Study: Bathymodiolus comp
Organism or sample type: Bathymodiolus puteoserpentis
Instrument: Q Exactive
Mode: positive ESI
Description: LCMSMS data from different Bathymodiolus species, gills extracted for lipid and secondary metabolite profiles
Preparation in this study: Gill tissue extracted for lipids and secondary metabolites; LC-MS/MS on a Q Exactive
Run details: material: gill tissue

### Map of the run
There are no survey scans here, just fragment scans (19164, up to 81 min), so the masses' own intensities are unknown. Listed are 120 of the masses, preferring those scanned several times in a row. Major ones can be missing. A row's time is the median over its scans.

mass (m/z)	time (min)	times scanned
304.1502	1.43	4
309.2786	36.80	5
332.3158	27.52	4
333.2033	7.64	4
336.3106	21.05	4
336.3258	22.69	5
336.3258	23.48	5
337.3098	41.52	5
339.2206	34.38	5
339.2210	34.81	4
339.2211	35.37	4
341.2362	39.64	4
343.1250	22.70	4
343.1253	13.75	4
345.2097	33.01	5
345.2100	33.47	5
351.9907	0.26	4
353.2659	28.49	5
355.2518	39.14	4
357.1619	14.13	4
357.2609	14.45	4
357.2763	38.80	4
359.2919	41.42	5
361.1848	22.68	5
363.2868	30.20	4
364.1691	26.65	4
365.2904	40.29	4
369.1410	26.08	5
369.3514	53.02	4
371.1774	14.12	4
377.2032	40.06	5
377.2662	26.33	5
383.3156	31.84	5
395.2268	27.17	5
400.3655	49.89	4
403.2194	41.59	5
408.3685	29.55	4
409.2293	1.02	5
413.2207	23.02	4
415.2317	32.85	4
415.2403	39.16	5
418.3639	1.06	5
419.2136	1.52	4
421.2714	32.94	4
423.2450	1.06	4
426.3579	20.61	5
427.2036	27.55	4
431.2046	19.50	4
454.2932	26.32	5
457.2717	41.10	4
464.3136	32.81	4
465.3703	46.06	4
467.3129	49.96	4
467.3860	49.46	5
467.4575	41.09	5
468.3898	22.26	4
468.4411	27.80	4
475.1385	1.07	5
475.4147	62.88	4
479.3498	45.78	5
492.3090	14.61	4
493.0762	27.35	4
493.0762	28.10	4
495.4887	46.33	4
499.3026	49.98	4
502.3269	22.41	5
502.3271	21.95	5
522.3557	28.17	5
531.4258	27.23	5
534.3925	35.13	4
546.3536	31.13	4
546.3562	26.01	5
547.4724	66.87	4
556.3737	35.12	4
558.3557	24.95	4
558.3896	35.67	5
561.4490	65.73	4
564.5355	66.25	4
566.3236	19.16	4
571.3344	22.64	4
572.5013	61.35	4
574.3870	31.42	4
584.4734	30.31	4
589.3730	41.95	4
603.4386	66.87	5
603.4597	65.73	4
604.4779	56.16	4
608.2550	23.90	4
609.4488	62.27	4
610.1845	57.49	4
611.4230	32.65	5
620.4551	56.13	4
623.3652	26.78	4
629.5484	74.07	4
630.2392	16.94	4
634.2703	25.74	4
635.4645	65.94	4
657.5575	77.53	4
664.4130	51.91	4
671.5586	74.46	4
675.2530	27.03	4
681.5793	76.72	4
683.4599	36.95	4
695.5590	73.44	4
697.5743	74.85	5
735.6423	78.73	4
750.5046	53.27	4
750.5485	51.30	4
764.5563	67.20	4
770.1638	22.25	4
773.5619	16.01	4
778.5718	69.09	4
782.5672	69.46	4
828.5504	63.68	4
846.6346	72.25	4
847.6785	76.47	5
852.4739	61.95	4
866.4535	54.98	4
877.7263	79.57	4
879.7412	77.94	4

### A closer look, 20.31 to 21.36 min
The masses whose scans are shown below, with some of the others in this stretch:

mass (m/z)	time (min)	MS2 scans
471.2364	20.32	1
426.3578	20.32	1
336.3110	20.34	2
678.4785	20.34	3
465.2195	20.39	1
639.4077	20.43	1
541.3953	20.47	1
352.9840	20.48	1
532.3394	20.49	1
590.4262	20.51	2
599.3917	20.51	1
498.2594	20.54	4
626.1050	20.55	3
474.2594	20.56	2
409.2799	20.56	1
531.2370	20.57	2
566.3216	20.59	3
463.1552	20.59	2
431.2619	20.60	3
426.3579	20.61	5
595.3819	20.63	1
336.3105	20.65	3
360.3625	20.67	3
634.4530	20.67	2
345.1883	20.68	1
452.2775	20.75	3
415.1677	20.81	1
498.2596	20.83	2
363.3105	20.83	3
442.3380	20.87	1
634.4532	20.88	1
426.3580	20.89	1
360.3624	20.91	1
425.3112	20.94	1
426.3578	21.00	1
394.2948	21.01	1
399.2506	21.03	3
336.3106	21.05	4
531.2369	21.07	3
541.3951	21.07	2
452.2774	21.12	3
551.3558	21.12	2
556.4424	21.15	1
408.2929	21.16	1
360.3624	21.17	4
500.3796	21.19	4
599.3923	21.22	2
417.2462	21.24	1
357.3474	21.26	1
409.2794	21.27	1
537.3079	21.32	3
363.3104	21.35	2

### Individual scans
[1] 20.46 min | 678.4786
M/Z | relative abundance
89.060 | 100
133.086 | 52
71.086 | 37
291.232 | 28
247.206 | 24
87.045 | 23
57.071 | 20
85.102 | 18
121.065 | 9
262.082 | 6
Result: Likely formula C35H64O11 ([M+NH4]+, ion C35H68NO11+). Class: Phenol ethers.
Possible structures for C35H64O11 [M+NH4]+ (probability): 29% CCCCCCCCCc1ccc(OCCOCCOCCOCCOCCOCCOCCOCCOCCOCCO)cc1 | 14% CCCCCCC(C)(C)c1ccc(OCCOCCOCCOCCOCCOCCOCCOCCOCCOCCO)cc1 | 6% CC(C)C(C)CC(C)(C)c1ccc(OCCOCCOCCOCCOCCOCCOCCOCCOCCOCCO)cc1 | 3% CC(C)CCCCCCc1ccc(OCCOCCOCCOCCOCCOCCOCCOCCOCCOCCO)cc1 | 48% none of these
Peaks: 57.071 C4H9+ | 71.086 C5H11+ | 85.102 C6H13+ | 87.045 C4H7O2+ | 89.060 C4H9O2+ | 121.065 C8H9O+ | 133.086 C6H13O3+ | 247.206 C17H27O+

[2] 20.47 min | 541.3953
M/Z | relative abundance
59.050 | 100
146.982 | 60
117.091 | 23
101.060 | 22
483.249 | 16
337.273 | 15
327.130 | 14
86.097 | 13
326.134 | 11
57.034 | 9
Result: Fragments with one fitting formula: 117.091 C6H13O2+, 101.060 C5H9O2+, 86.097 C5H12N+, 59.050 C3H7O+, 57.034 C3H5O+.

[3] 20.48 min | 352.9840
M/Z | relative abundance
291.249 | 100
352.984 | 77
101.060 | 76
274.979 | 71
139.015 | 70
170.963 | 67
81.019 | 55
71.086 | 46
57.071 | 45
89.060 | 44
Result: Fragments with one fitting formula: 101.060 C5H9O2+, 89.060 C4H9O2+, 71.086 C5H11+.

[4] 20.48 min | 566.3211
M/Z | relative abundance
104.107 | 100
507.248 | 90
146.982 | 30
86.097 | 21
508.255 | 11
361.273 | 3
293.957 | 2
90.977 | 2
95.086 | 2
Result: Likely the lipid LPC 20:4 (C28H50NO7P, [M+Na]+).
Peaks: 86.097 C5H12N+ | 104.107 C5H14NO+ | 146.982 C2H5NaO4P+ | 507.248 C25H41NaO7P+ loss of C3H9N

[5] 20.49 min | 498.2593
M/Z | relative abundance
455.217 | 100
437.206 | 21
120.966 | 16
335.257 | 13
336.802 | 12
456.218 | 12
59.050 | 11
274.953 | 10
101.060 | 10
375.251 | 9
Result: [M+Na]+ of LPE 18:3, C23H42NO7P.
Peaks: 59.050 C3H7O+ | 101.060 C5H9O2+ | 335.257 C19H36NaO3+ | 375.251 C21H36NaO4+ | 455.217 C21H37NaO7P+ loss of C2H5N

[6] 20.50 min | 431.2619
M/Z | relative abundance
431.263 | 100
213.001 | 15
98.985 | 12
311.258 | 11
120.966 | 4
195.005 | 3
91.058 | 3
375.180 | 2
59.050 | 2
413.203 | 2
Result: The ion is C20H40NaO8+. This ion alone may not settle the call.

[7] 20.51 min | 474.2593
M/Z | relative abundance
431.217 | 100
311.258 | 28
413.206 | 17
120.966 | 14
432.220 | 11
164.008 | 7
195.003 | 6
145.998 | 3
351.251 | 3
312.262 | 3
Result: A weak lead: LPE 16:1, C21H42NO7P, [M+Na]+.
Peaks: 164.008 C2H8NNaO4P+ | 195.003 C3H9NaO6P+ | 413.206 C19H35NaO6P+ loss of C2H7NO | 431.217 C19H37NaO7P+ loss of C2H5N

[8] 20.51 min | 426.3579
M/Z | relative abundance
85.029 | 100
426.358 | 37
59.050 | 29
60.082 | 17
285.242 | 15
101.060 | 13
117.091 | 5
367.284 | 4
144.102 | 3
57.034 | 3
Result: Level 3: CAR 18:1 | C25H47NO4 | [M+H]+. The chain is known only by its carbons and double bonds.
Peaks: 59.050 C3H7O+ | 60.082 C3H10N+ | 85.029 C4H5O2+ | 101.060 C5H9O2+ | 117.091 C6H13O2+ | 426.358 C25H48NO4+ precursor

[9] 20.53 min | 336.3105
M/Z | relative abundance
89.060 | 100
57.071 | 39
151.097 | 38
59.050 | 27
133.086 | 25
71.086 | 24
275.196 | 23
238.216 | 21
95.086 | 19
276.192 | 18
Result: Likely Triethylene Glycol Monododecyl Ether, CCCCCCCCCCCCOCCOCCOCCO or a close isomer (C18H38O4, [M+NH4]+).
Possible structures for C18H38O4 [M+NH4]+ (probability): 43% Triethylene Glycol Monododecyl Ether, CCCCCCCCCCCCOCCOCCOCCO | 4% 1-[2-(2-hydroxyethoxy)ethoxy]tetradecan-2-ol, CCCCCCCCCCCCC(O)COCCOCCO | 53% none of these
Peaks: 57.071 C4H9+ | 59.050 C3H7O+ | 71.086 C5H11+ | 95.086 C7H11+ | 151.097 C6H15O4+

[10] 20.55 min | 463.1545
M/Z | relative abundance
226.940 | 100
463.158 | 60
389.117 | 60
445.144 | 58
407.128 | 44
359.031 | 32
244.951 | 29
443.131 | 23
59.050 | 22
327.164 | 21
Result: Fragments with one fitting formula: 59.050 C3H7O+.

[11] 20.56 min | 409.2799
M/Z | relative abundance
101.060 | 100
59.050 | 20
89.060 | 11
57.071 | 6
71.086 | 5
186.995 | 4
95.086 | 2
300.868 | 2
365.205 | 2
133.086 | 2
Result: Likely formula C20H40O8 ([M+H]+, ion C20H41O8+).
Peaks: 57.071 C4H9+ | 59.050 C3H7O+ | 71.086 C5H11+ | 89.060 C4H9O2+ | 101.060 C5H9O2+

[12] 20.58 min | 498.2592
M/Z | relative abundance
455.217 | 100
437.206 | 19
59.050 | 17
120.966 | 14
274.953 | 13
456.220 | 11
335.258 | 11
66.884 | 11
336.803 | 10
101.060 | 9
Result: [M+Na]+ of LPE 18:3, C23H42NO7P.
Peaks: 59.050 C3H7O+ | 101.060 C5H9O2+ | 455.217 C21H37NaO7P+ loss of C2H5N

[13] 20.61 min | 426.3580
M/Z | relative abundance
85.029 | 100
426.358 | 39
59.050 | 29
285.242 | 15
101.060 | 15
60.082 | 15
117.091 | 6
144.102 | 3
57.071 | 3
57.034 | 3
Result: Fragments are those of a acylcarnitine. Mass fits CAR 18:1, C25H47NO4, as [M+H]+. The chain is known only by its carbons and double bonds.
Peaks: 59.050 C3H7O+ | 60.082 C3H10N+ | 85.029 C4H5O2+ | 101.060 C5H9O2+ | 117.091 C6H13O2+ | 285.242 C17H33O3+ | 426.358 C25H48NO4+ precursor

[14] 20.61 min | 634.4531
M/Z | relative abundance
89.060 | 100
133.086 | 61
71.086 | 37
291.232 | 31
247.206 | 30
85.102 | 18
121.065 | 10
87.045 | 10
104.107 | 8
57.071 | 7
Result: The ion is C33H64NO10+.
Peaks: 57.071 C4H9+ | 71.086 C5H11+ | 85.102 C6H13+ | 87.045 C4H7O2+ | 89.060 C4H9O2+ | 121.065 C8H9O+ | 133.086 C6H13O3+ | 247.206 C17H27O+ | 291.232 C19H31O2+

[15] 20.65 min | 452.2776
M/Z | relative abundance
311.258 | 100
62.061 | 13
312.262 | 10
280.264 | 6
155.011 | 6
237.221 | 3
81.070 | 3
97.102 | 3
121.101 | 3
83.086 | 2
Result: Level 3: LPE 16:1 | C21H42NO7P | [M+H]+.
Peaks: 62.061 C2H8NO+ | 155.011 C3H8O5P+ | 280.264 C18H34NO+ | 311.258 C19H35O3+

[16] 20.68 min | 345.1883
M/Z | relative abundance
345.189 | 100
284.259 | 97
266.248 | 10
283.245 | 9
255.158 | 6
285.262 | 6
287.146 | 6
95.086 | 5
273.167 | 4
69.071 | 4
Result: Ion formula probably C15H30NaO7+. The call may need more than this one scan. Some main peaks are unassigned, so the spectrum may be mixed.

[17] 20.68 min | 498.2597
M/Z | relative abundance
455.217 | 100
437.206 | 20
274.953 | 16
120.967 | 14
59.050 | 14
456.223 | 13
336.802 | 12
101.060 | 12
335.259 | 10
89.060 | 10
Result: [M+Na]+ of LPE 18:3, C23H42NO7P.
Peaks: 59.050 C3H7O+ | 89.060 C4H9O2+ | 101.060 C5H9O2+ | 335.259 C21H35O3+ | 437.206 C21H35NaO6P+ loss of C2H7NO | 455.217 C21H37NaO7P+ loss of C2H5N

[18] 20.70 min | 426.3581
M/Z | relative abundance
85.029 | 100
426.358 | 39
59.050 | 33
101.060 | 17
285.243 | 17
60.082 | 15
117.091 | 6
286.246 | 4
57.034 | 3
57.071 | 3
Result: acylcarnitine; CAR 18:1; C25H47NO4; [M+H]+. The chain is known only by its carbons and double bonds.
Peaks: 59.050 C3H7O+ | 60.082 C3H10N+ | 85.029 C4H5O2+ | 101.060 C5H9O2+ | 117.091 C6H13O2+ | 285.243 C17H33O3+ | 426.358 C25H48NO4+ precursor

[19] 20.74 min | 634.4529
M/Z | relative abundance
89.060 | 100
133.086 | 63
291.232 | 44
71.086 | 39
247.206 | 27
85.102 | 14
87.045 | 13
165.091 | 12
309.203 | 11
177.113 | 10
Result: The ion is C33H64NO10+.
Peaks: 71.086 C5H11+ | 85.102 C6H13+ | 87.045 C4H7O2+ | 89.060 C4H9O2+ | 133.086 C6H13O3+ | 165.091 C10H13O2+ | 177.113 C8H17O4+ | 247.206 C17H27O+ | 291.232 C19H31O2+

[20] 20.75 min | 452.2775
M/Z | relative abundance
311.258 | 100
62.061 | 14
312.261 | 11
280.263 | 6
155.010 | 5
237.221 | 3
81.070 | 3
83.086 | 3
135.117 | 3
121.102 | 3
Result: lysophosphatidylethanolamine; LPE 16:1; C21H42NO7P; [M+H]+.
Peaks: 62.061 C2H8NO+ | 155.010 C3H8O5P+ | 280.263 C18H34NO+ | 311.258 C19H35O3+

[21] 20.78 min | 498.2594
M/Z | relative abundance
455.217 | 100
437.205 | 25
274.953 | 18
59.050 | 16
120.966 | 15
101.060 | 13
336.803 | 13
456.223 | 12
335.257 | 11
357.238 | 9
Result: [M+Na]+ of LPE 18:3, C23H42NO7P.
Peaks: 59.050 C3H7O+ | 101.060 C5H9O2+ | 335.257 C19H36NaO3+ | 455.217 C21H37NaO7P+ loss of C2H5N

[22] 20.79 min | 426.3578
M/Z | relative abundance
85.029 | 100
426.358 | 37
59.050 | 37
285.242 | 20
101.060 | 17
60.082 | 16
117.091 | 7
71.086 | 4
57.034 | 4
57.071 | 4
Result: CAR 18:1, C25H47NO4, [M+H]+; acylcarnitine by its class-specific fragments. The chain is known only by its carbons and double bonds.
Peaks: 59.050 C3H7O+ | 60.082 C3H10N+ | 71.086 C5H11+ | 85.029 C4H5O2+ | 101.060 C5H9O2+ | 117.091 C6H13O2+ | 285.242 C17H33O3+ | 426.358 C25H48NO4+ precursor

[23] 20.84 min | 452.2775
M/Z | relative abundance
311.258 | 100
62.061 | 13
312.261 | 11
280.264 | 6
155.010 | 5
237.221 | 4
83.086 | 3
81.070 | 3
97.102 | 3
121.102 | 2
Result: Level 3: LPE 16:1 | C21H42NO7P | [M+H]+.
Peaks: 62.061 C2H8NO+ | 155.010 C3H8O5P+ | 280.264 C18H34NO+ | 311.258 C19H35O3+

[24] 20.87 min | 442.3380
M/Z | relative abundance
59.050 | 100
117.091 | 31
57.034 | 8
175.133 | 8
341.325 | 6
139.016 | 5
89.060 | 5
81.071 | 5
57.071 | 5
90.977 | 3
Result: PPG (7), CC(O)COC(C)COC(C)COC(C)COC(C)COC(C)COC(C)CO or a close isomer (C21H44O8, [M+NH4]+).
Possible structures for C21H44O8 [M+NH4]+ (probability): 34% PPG (7), CC(O)COC(C)COC(C)COC(C)COC(C)COC(C)COC(C)CO | 6% CC(O)COCC(C)OCC(C)OCC(C)OCC(C)OCC(C)OCC(C)O | 60% none of these
Peaks: 57.034 C3H5O+ | 57.071 C4H9+ | 59.050 C3H7O+ | 81.071 C6H9+ | 89.060 C4H9O2+ | 117.091 C6H13O2+ | 175.133 C9H19O3+

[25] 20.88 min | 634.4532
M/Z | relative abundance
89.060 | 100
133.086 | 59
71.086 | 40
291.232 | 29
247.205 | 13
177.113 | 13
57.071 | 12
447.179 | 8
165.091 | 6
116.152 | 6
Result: C33H60O10, [M+NH4]+: Nonoxynol-9 or an isomer (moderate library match). CCCCCCCCCc1ccc(OCCOCCOCCOCCOCCOCCOCCOCCOCCO)cc1.
Peaks: 57.071 C4H9+ | 71.086 C5H11+ | 89.060 C4H9O2+ | 133.086 C6H13O3+ | 165.091 C10H13O2+ | 177.113 C8H17O4+ | 291.232 C19H31O2+

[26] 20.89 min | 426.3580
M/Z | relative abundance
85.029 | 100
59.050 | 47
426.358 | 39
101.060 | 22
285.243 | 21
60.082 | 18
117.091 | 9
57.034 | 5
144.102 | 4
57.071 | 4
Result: CAR 18:1, C25H47NO4, [M+H]+; acylcarnitine by its class-specific fragments.
Peaks: 57.034 C3H5O+ | 57.071 C4H9+ | 59.050 C3H7O+ | 60.082 C3H10N+ | 85.029 C4H5O2+ | 101.060 C5H9O2+ | 117.091 C6H13O2+ | 144.102 C7H14NO2+ | 285.243 C17H33O3+ | 426.358 C25H48NO4+ precursor

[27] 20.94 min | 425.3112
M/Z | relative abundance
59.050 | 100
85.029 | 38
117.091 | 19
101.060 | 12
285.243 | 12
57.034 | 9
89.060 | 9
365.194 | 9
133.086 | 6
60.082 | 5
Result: Tentative: PPG (7) (C21H44O8, [M+H]+), CC(COC(C)COC(C)COC(C)CO)OCC(C)OCC(C)OCC(C)O, or a close isomer.
Peaks: 57.034 C3H5O+ | 59.050 C3H7O+ | 89.060 C4H9O2+ | 117.091 C6H13O2+

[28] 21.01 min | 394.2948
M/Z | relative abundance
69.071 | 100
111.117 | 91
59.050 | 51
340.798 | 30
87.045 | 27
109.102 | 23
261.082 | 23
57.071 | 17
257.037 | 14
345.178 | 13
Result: Likely formula C23H36O4 ([M+NH4]+, ion C23H40NO4+). This scan alone may not settle the call.
Peaks: 57.071 C4H9+ | 59.050 C3H7O+ | 69.071 C5H9+ | 87.045 C4H7O2+ | 109.102 C8H13+ | 111.117 C8H15+

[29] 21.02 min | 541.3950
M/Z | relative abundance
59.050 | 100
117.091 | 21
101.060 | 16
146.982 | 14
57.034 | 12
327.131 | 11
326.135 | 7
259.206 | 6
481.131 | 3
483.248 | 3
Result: [M+H]+ of C27H56O10. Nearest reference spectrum PPG (9), CC(O)COC(C)COC(C)COC(C)COC(C)COC(C)COC(C)COC(C)COC(C)CO; the fit is partial, so an isomer is as likely.
Peaks: 57.034 C3H5O+ | 59.050 C3H7O+ | 117.091 C6H13O2+

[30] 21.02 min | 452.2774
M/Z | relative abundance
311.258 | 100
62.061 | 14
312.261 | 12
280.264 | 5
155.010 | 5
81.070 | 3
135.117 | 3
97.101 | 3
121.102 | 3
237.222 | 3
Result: Lipid: LPE 16:1 (C21H42NO7P, [M+H]+).
Peaks: 62.061 C2H8NO+ | 155.010 C3H8O5P+ | 280.264 C18H34NO+ | 311.258 C19H35O3+

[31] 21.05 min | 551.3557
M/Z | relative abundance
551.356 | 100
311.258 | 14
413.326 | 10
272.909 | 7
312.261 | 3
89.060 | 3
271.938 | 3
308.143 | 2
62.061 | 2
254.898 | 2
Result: Fragments with one fitting formula: 89.060 C4H9O2+.

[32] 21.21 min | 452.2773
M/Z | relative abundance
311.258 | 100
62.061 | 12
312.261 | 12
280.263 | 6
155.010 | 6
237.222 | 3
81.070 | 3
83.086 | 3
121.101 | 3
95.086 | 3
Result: Level 3: LPE 16:1 | C21H42NO7P | [M+H]+.
Peaks: 62.061 C2H8NO+ | 155.010 C3H8O5P+ | 280.263 C18H34NO+ | 311.258 C19H35O3+

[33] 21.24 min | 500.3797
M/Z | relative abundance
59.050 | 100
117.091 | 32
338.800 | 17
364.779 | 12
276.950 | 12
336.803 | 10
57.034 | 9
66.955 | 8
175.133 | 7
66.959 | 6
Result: PPG (8), CC(O)COC(C)COC(C)COC(C)COC(C)COC(C)COC(C)COC(C)CO or a close isomer (C24H50O9, [M+NH4]+).
Possible structures for C24H50O9 [M+NH4]+ (probability): 39% PPG (8), CC(O)COC(C)COC(C)COC(C)COC(C)COC(C)COC(C)COC(C)CO | 10% CC(O)COC(C)COC(C)COC(C)COCC(C)OCC(C)OCC(C)OCC(C)O | 51% none of these
Peaks: 57.034 C3H5O+ | 59.050 C3H7O+ | 117.091 C6H13O2+ | 175.133 C9H19O3+

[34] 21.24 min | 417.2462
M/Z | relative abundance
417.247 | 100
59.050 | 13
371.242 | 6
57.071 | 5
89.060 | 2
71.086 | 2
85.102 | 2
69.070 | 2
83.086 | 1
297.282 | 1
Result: Level 4: C25H37O3S+.
Peaks: 57.071 C4H9+ | 59.050 C3H7O+ | 69.070 C5H9+ | 71.086 C5H11+ | 83.086 C6H11+ | 85.102 C6H13+ | 371.242 C24H35OS+ loss of CH2O2 | 417.247 C25H37O3S+ precursor

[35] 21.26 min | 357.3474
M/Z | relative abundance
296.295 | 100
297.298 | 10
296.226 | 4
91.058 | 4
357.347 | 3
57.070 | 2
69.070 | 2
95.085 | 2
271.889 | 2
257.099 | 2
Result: Ion formula probably C21H45N2O2+.

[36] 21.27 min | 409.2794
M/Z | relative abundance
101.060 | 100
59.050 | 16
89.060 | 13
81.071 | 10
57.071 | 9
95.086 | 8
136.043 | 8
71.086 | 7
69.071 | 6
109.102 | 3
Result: Likely formula C20H40O8 ([M+H]+, ion C20H41O8+). Class: Carboxylic acids and derivatives.
Peaks: 57.071 C4H9+ | 59.050 C3H7O+ | 69.071 C5H9+ | 71.086 C5H11+ | 81.071 C6H9+ | 89.060 C4H9O2+ | 95.086 C7H11+ | 101.060 C5H9O2+

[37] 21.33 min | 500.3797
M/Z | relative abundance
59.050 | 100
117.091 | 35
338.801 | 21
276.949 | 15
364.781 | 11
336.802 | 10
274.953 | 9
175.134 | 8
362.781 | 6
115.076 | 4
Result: PPG (8), CC(O)COC(C)COC(C)COC(C)COC(C)COC(C)COC(C)COC(C)CO or a close isomer (C24H50O9, [M+NH4]+). Class: Organooxygen compounds.
Possible structures for C24H50O9 [M+NH4]+ (probability): 40% PPG (8), CC(O)COC(C)COC(C)COC(C)COC(C)COC(C)COC(C)COC(C)CO | 10% CC(O)COC(C)COC(C)COC(C)COCC(C)OCC(C)OCC(C)OCC(C)O | 50% none of these
Peaks: 59.050 C3H7O+ | 115.076 C6H11O2+ | 117.091 C6H13O2+ | 175.134 C9H19O3+

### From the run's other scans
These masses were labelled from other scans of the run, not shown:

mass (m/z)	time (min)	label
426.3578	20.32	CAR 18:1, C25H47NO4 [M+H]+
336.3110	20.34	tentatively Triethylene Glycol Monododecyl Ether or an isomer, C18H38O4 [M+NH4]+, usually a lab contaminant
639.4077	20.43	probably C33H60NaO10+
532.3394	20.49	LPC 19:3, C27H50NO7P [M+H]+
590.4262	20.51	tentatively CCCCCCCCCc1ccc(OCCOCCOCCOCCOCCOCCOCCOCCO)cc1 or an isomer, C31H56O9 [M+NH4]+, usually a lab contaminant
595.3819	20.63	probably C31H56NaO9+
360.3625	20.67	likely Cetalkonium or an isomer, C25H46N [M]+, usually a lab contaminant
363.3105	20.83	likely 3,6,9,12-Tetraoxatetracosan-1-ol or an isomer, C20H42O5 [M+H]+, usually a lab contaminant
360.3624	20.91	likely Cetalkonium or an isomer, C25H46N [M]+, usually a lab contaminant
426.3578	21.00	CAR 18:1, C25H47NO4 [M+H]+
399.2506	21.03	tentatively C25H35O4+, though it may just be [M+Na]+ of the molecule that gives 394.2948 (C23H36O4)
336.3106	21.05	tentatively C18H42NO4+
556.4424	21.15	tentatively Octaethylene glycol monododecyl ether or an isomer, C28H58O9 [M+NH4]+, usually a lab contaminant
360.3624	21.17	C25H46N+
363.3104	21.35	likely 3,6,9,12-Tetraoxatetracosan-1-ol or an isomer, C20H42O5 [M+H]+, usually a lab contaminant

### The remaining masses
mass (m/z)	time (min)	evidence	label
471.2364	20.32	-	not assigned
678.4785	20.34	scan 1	probably C35H64O11 [M+NH4]+
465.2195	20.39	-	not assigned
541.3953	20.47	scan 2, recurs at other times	not assigned (perhaps background, or a peak's tail)
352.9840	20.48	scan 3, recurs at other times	not assigned (perhaps background, or a peak's tail)
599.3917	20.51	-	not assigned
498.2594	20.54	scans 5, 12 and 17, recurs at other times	LPE 18:3, C23H42NO7P [M+Na]+ (perhaps background, or a peak's tail)
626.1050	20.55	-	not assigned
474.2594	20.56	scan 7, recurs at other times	tentatively LPE 16:1, C21H42NO7P [M+Na]+ (perhaps background, or a peak's tail)
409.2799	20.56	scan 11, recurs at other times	probably C20H40O8 [M+H]+ (perhaps background, or a peak's tail)
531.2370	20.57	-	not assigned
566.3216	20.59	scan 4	likely LPC 20:4, C28H50NO7P [M+Na]+
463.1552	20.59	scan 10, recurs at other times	not assigned (perhaps background, or a peak's tail)
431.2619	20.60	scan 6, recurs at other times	probably C20H40NaO8+ (perhaps background, or a peak's tail)
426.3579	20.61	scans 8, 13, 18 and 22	CAR 18:1, C25H47NO4 [M+H]+
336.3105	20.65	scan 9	likely Triethylene Glycol Monododecyl Ether or an isomer, C18H38O4 [M+NH4]+, usually a lab contaminant
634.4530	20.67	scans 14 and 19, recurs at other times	C33H64NO10+ (perhaps background, or a peak's tail)
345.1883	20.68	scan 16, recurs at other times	tentatively C15H30NaO7+ (the spectrum may be mixed) (perhaps background, or a peak's tail)
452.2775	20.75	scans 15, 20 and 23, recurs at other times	LPE 16:1, C21H42NO7P [M+H]+ (perhaps background, or a peak's tail)
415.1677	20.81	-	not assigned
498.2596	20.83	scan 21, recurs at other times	LPE 18:3, C23H42NO7P [M+Na]+ (perhaps background, or a peak's tail)
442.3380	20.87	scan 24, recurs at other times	PPG (7) or an isomer, C21H44O8 [M+NH4]+, usually a lab contaminant (perhaps background, or a peak's tail)
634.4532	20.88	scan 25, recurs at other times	tentatively Nonoxynol-9 or an isomer, C33H60O10 [M+NH4]+, usually a lab contaminant (perhaps background, or a peak's tail)
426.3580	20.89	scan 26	CAR 18:1, C25H47NO4 [M+H]+
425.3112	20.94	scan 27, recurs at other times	tentatively PPG (7) or an isomer, C21H44O8 [M+H]+, usually a lab contaminant (perhaps background, or a peak's tail)
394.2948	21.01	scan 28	probably C23H36O4 [M+NH4]+
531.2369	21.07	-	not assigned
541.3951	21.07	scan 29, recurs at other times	tentatively PPG (9) or an isomer, C27H56O10 [M+H]+, usually a lab contaminant (perhaps background, or a peak's tail)
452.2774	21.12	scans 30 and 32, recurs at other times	LPE 16:1, C21H42NO7P [M+H]+ (perhaps background, or a peak's tail)
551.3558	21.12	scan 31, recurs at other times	not assigned (perhaps background, or a peak's tail)
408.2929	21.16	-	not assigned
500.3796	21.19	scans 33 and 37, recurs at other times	PPG (8) or an isomer, C24H50O9 [M+NH4]+, usually a lab contaminant (perhaps background, or a peak's tail)
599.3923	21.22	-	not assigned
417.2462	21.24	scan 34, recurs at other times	C25H37O3S+ (perhaps background, or a peak's tail)
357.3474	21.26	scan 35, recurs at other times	tentatively C21H45N2O2+ (perhaps background, or a peak's tail)
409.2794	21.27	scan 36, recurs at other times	probably C20H40O8 [M+H]+ (perhaps background, or a peak's tail)
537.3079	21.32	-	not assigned